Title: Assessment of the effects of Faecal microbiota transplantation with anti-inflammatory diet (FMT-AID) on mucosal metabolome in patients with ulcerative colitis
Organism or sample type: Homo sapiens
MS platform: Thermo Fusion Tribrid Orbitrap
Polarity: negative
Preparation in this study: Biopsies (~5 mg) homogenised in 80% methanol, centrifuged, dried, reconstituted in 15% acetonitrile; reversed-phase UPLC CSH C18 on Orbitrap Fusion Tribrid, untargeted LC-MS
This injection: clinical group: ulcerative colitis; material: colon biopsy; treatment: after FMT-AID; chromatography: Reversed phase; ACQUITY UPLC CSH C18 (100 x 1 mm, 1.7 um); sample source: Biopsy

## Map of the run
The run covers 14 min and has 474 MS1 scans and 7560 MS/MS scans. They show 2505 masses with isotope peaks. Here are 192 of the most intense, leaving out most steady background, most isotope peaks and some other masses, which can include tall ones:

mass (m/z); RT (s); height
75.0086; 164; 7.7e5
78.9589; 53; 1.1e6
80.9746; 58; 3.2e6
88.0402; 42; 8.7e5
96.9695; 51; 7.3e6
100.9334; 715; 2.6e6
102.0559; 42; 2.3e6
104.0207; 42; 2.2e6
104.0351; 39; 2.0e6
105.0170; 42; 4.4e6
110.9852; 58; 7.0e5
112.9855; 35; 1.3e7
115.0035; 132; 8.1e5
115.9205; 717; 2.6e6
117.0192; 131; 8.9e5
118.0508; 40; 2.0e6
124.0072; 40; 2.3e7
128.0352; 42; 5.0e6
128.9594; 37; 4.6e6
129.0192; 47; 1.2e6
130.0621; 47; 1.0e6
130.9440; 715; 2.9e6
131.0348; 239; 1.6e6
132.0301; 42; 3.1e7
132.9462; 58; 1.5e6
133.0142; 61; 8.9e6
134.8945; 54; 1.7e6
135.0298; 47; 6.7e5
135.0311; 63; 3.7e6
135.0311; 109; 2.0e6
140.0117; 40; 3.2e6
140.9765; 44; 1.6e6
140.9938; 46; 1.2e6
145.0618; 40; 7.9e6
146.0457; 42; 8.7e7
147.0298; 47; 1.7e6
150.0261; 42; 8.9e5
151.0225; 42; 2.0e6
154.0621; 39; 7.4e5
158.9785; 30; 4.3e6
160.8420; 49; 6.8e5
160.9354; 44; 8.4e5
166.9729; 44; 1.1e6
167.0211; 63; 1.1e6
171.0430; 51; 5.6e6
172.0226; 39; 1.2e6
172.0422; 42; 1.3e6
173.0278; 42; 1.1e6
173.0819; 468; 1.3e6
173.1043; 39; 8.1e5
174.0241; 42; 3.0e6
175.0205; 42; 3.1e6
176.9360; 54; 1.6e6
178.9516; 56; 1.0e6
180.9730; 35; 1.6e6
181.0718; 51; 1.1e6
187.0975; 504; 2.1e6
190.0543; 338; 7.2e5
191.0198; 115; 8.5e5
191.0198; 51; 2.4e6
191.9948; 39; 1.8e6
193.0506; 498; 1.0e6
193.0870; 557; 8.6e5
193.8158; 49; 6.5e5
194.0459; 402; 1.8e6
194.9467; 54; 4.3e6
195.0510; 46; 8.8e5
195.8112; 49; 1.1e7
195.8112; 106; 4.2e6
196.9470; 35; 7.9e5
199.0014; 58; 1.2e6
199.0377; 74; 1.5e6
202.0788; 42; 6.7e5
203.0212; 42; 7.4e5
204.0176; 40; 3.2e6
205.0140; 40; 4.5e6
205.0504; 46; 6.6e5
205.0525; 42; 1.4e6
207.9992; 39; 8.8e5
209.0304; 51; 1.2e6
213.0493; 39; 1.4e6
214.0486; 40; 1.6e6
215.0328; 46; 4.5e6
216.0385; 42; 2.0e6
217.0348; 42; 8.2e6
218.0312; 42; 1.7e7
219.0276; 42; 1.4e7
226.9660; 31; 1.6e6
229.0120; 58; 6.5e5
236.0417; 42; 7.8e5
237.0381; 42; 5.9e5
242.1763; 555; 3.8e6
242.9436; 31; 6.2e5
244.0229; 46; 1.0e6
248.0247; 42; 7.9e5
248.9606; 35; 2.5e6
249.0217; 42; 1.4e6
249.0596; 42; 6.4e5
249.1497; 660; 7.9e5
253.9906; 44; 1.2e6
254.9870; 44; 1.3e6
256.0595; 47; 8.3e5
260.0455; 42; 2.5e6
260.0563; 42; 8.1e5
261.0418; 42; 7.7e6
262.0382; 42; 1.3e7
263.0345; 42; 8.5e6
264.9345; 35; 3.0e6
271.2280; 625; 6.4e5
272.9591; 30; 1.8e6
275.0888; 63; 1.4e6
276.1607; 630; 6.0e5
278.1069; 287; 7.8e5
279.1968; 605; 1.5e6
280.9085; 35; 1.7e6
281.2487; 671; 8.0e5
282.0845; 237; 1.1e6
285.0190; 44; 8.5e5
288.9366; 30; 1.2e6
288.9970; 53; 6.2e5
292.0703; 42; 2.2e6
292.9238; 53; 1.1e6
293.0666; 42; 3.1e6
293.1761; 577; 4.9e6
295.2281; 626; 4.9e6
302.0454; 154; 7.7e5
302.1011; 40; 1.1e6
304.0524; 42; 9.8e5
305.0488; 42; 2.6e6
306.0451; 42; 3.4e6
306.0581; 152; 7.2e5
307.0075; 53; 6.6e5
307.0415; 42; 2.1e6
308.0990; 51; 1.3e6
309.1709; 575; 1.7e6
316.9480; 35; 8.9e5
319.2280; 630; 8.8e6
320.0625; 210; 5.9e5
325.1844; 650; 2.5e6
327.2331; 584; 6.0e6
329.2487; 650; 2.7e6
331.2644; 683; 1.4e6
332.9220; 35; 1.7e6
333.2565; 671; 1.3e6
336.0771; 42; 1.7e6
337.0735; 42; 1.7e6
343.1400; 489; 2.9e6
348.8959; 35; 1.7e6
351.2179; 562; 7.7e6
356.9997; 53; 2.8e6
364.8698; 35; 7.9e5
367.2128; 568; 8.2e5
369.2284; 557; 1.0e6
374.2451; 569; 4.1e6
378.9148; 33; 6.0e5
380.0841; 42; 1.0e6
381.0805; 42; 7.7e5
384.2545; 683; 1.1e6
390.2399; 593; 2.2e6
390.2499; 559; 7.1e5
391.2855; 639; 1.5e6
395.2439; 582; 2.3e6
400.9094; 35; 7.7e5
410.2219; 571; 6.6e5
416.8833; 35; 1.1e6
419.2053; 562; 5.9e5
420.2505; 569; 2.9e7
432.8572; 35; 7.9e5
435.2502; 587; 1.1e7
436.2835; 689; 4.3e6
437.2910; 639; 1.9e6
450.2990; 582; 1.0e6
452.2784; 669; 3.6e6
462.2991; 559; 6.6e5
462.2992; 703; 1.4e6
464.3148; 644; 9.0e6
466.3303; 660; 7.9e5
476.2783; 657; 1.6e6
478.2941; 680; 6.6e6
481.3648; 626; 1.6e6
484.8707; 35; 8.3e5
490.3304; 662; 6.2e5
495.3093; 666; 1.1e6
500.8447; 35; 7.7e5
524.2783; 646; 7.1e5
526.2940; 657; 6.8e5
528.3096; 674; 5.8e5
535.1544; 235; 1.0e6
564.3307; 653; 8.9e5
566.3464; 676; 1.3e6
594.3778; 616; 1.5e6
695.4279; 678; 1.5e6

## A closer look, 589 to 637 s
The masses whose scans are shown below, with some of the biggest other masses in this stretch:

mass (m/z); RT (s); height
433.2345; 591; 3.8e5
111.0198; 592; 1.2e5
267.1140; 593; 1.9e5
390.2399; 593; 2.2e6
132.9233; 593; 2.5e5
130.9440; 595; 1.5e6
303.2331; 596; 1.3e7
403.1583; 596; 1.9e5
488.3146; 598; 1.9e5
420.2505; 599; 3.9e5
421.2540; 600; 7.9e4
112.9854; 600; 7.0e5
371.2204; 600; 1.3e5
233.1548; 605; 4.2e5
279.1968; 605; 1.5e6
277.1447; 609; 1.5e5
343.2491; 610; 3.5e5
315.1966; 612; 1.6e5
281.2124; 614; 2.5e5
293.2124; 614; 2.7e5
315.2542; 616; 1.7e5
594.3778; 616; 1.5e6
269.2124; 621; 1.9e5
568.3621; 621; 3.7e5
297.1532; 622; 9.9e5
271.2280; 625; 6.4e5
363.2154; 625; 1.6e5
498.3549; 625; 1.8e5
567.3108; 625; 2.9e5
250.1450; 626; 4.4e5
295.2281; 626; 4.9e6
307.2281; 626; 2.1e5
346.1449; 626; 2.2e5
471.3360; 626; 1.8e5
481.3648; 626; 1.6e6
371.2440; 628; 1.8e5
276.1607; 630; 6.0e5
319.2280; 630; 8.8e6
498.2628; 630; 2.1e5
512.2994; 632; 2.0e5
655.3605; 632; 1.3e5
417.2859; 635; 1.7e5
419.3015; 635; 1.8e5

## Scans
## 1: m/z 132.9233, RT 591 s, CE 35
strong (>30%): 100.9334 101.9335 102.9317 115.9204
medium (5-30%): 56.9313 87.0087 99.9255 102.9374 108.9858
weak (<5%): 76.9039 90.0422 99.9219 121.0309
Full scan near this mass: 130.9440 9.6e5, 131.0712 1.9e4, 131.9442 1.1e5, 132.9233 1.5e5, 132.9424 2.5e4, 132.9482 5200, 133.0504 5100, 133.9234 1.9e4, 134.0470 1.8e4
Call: Reads as inorganic or metal-containing ion.

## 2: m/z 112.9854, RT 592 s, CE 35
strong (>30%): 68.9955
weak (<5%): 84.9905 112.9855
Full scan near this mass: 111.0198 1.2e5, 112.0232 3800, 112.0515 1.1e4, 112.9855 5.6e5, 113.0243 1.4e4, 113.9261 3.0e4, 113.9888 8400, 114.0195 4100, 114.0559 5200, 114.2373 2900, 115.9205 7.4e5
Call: Tentative composition C2F3O2-.
Ranked candidates for C2HF3O2 [M-H]-:
0.49 Trifluoroacetic acid, O=C(O)C(F)(F)F
0.51 other
Fragment ions:
68.9955 CF3- (loss of CO2)
84.9905 CF3O- (loss of CO)
112.9855 C2F3O2- precursor

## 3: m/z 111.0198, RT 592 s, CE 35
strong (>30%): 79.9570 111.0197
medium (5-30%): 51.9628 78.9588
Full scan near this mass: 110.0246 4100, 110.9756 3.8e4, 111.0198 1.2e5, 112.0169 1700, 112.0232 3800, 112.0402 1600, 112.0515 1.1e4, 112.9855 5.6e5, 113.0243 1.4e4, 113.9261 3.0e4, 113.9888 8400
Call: Reads as inorganic or metal-containing ion. This scan alone may not settle the call.

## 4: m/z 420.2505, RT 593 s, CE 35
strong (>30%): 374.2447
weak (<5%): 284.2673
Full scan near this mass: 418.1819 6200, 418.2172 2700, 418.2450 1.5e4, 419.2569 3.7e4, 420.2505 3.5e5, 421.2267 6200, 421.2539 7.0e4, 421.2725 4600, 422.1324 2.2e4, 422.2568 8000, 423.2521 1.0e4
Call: Tentative composition C22H34N3O5-.
Fragment ions:
374.2447 C21H32N3O3- (loss of CH2O2)

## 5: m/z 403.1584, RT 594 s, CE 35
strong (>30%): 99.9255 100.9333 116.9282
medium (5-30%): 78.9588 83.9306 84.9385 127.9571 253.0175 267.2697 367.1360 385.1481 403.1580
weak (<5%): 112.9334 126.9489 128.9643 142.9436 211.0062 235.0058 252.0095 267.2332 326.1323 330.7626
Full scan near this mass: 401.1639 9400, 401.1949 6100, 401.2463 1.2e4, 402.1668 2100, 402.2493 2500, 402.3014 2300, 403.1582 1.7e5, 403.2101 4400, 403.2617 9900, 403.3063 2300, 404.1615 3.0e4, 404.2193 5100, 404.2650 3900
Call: Probably not a sample metabolite as such: iron adduct ion, FeC18H34NO3Cl-.

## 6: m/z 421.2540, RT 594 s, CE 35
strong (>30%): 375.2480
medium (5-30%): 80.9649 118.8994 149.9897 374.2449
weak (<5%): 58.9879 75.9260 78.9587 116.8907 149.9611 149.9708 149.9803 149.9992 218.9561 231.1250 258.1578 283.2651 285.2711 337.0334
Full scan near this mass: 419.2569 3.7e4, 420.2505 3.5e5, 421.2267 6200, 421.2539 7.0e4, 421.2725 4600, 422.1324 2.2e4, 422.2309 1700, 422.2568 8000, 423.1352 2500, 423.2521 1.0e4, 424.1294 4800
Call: Composition C22H34N3O5-; not identified further. What was isolated is the M+1 isotope of that ion.

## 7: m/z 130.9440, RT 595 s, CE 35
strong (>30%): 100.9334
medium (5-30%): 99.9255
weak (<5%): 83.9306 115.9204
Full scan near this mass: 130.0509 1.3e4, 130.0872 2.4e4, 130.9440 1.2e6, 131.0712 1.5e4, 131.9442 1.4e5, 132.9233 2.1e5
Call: Reads as inorganic or metal-containing ion.

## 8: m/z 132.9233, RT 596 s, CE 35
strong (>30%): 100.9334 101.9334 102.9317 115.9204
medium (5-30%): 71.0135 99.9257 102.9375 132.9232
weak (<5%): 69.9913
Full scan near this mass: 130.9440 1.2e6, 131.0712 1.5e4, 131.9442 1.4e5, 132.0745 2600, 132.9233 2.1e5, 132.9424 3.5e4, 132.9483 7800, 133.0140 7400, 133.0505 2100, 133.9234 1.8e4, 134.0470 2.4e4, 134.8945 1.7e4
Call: Reads as inorganic or metal-containing ion.

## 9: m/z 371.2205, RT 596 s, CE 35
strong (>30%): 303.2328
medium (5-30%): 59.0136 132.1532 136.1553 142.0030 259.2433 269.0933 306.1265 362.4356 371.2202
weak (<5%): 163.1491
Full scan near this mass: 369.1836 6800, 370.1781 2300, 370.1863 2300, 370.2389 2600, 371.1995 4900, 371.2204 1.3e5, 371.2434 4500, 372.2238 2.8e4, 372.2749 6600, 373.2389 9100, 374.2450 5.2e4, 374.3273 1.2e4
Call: Probably FA 20:4, C20H32O2, as [M-H+HCOONa]-. Another ion of the same compound would help confirm this.
Fragment ions:
59.0136 C2H3O2-
163.1491 C12H19-
259.2433 C19H31-
303.2328 C20H31O2- (loss of CHNaO2)
371.2202 C21H32NaO4- precursor

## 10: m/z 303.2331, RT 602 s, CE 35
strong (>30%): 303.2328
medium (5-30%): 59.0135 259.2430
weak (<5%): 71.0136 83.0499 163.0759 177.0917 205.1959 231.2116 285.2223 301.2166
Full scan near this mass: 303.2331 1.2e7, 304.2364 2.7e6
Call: Appears at about the same time as scan 9, and together they fit one molecule, C20H32O2, as [M-H+HCOONa]- there and [M-H]- here. Lipid FA 20:4 (C20H32O2, [M-H]-), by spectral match.
Fragment ions:
59.0135 C2H3O2-
71.0136 C3H3O2-
83.0499 C5H7O-
163.0759 C10H11O2-
177.0917 C11H13O2-
205.1959 C15H25- (loss of C5H6O2)
231.2116 C17H27- (loss of C3H4O2)
259.2430 C19H31- (loss of CO2)
285.2223 C20H29O- (loss of H2O)
303.2328 C20H31O2- precursor

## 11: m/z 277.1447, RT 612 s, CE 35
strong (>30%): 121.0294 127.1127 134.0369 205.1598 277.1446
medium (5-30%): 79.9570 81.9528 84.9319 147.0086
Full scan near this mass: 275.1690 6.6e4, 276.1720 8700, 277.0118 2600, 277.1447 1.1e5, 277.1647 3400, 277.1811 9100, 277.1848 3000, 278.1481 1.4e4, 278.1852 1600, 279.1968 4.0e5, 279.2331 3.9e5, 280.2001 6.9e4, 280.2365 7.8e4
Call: C16H21O4-; most likely C16H22O4 as [M-H]-. No structure assigned. Likely class: Benzene and substituted derivatives.
Ranked candidates for C16H22O4 [M-H]-:
0.21 Octyl hydrogen phthalate, CCCCCCCCOC(=O)c1ccccc1C(=O)O
0.16 MEHP, CCCCC(CC)COC(=O)c1ccccc1C(=O)O
0.63 other
Fragment ions:
121.0294 C7H5O2-
127.1127 C8H15O-
134.0369 C8H6O2-•
205.1598 C14H21O- (loss of C2O3)
277.1446 C16H21O4- precursor

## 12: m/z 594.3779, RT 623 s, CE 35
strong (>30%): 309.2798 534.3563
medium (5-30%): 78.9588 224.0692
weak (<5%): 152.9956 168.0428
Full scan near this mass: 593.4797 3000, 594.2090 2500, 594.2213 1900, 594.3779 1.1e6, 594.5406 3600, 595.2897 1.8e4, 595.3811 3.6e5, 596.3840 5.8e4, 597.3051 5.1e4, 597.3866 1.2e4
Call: Lipid: LPC 20:1 (C28H56NO7P, [M+HCOO]-).
Fragment ions:
78.9588 O3P-
224.0692 C7H15NO5P-
309.2798 C20H37O2-
534.3563 C27H53NO7P- (loss of C2H4O2)

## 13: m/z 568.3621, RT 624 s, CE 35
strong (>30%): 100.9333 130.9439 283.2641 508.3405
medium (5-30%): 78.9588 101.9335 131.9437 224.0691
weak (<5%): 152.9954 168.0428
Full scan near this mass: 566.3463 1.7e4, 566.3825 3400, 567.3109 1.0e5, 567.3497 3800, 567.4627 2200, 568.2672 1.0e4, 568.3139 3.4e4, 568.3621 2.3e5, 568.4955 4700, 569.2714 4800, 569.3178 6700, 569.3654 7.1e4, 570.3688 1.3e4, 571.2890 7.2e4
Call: lysophosphatidylcholine; LPC 18:0; C26H54NO7P; [M+HCOO]-.
Fragment ions:
78.9588 O3P-
224.0691 C7H15NO5P-
283.2641 C18H35O2-
508.3405 C25H51NO7P- (loss of C2H4O2)

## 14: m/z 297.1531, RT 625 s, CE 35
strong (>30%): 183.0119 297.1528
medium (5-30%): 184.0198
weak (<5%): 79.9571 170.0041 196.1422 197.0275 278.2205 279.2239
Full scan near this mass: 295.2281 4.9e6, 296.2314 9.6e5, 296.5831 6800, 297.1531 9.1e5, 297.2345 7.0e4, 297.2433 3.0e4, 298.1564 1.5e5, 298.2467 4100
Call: C16H25O3S-; most likely C16H26O3S as [M-H]-. No structure assigned. Likely class: Benzene and substituted derivatives.
Ranked candidates for C16H26O3S [M-H]-:
0.19 4-decan-3-ylbenzenesulfonic acid, CCCCCCCC(CC)c1ccc(S(=O)(=O)O)cc1
0.07 4-decan-2-ylbenzenesulfonic acid, CCCCCCCCC(C)c1ccc(S(=O)(=O)O)cc1
0.05 4-decylbenzenesulfonic acid, CCCCCCCCCCc1ccc(S(=O)(=O)O)cc1
0.04 4-decan-5-ylbenzenesulfonic acid, CCCCCC(CCCC)c1ccc(S(=O)(=O)O)cc1
0.04 C10-LAS, CCCCCCC(CCC)c1ccc(S(=O)(=O)O)cc1
0.61 other
Fragment ions:
183.0119 C8H7O3S-
184.0198 C8H8O3S-•
197.0275 C9H9O3S-
297.1528 C16H25O3S- precursor

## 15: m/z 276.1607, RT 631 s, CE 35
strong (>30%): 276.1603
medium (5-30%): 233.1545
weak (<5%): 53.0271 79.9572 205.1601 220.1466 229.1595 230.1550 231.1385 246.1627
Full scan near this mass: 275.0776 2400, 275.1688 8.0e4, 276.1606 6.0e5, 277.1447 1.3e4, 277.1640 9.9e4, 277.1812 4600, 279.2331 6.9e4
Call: Composition C16H22NO3-; not identified further. Likely class: Benzene and substituted derivatives.
Fragment ions:
205.1601 C14H21O- (loss of C2HNO2)
220.1466 C14H20O2-•
230.1550 C15H20NO- (loss of CH2O2)
231.1385 C15H19O2- (loss of CH3NO)
233.1545 C15H21O2- (loss of HNCO)
276.1603 C16H22NO3- precursor

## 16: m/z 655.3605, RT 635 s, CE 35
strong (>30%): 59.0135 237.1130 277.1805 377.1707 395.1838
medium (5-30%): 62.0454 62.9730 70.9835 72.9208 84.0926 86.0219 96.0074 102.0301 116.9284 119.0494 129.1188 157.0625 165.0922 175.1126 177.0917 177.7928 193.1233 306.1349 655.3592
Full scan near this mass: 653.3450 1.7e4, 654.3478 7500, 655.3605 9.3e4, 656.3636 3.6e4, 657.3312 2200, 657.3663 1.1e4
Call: Composition C36H51N2O9-; not identified further. Likely class: Carboxylic acids and derivatives.
Fragment ions:
59.0135 C2H3O2-
119.0494 C8H7O-
157.0625 C6H9N2O3-
165.0922 C10H13O2-
175.1126 C12H15O-
177.0917 C11H13O2-
193.1233 C12H17O2-
237.1130 C13H17O4-
277.1805 C17H25O3-
306.1349 C16H20NO5-
377.1707 C19H25N2O6-
655.3592 C36H51N2O9- precursor

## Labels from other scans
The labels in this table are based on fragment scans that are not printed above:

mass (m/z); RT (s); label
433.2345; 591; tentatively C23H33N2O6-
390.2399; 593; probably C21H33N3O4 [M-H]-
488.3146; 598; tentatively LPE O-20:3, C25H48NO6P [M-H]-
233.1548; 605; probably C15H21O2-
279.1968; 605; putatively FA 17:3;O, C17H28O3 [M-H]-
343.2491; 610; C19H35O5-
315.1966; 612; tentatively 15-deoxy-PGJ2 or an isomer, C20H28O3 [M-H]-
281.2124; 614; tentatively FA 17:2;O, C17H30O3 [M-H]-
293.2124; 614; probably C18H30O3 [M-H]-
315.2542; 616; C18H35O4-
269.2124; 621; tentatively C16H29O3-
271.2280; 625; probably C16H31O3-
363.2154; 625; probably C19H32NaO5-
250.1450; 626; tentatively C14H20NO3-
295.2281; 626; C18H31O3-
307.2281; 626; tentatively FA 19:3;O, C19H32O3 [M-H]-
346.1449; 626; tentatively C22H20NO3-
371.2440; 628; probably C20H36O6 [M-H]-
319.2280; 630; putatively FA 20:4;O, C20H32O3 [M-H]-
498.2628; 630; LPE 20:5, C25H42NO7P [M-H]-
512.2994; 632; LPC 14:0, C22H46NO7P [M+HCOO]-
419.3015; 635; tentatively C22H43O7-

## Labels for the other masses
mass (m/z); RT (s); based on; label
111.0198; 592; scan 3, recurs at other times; probably an inorganic or metal-containing ion (perhaps background, or a peak's tail)
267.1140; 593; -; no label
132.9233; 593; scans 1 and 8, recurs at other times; probably an inorganic or metal-containing ion (perhaps background, or a peak's tail)
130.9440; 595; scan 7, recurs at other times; probably an inorganic or metal-containing ion (perhaps background, or a peak's tail)
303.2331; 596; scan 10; putatively FA 20:4, C20H32O2 [M-H]-
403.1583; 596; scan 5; probably an iron adduct ion
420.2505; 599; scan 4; tentatively C22H34N3O5-
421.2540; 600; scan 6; perhaps an isotope peak of C22H34N3O5-
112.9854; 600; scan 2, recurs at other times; tentatively C2F3O2- (perhaps background, or a peak's tail)
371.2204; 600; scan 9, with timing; probably [M-H+HCOONa]- of the molecule that gives 303.2331 (putatively FA 20:4)
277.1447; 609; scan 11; probably C16H22O4 [M-H]-
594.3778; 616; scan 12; LPC 20:1, C28H56NO7P [M+HCOO]-
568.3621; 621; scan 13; LPC 18:0, C26H54NO7P [M+HCOO]-
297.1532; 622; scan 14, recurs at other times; probably C16H26O3S [M-H]- (perhaps background, or a peak's tail)
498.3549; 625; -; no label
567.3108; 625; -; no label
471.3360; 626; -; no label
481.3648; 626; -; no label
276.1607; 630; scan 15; C16H22NO3-
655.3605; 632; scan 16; C36H51N2O9-
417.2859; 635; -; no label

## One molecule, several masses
- At 596 s, 2 masses probably come from one molecule, putatively FA 20:4 (C20H32O2): 303.2331 [M-H]- and 371.2204 [M-H+HCOONa]-.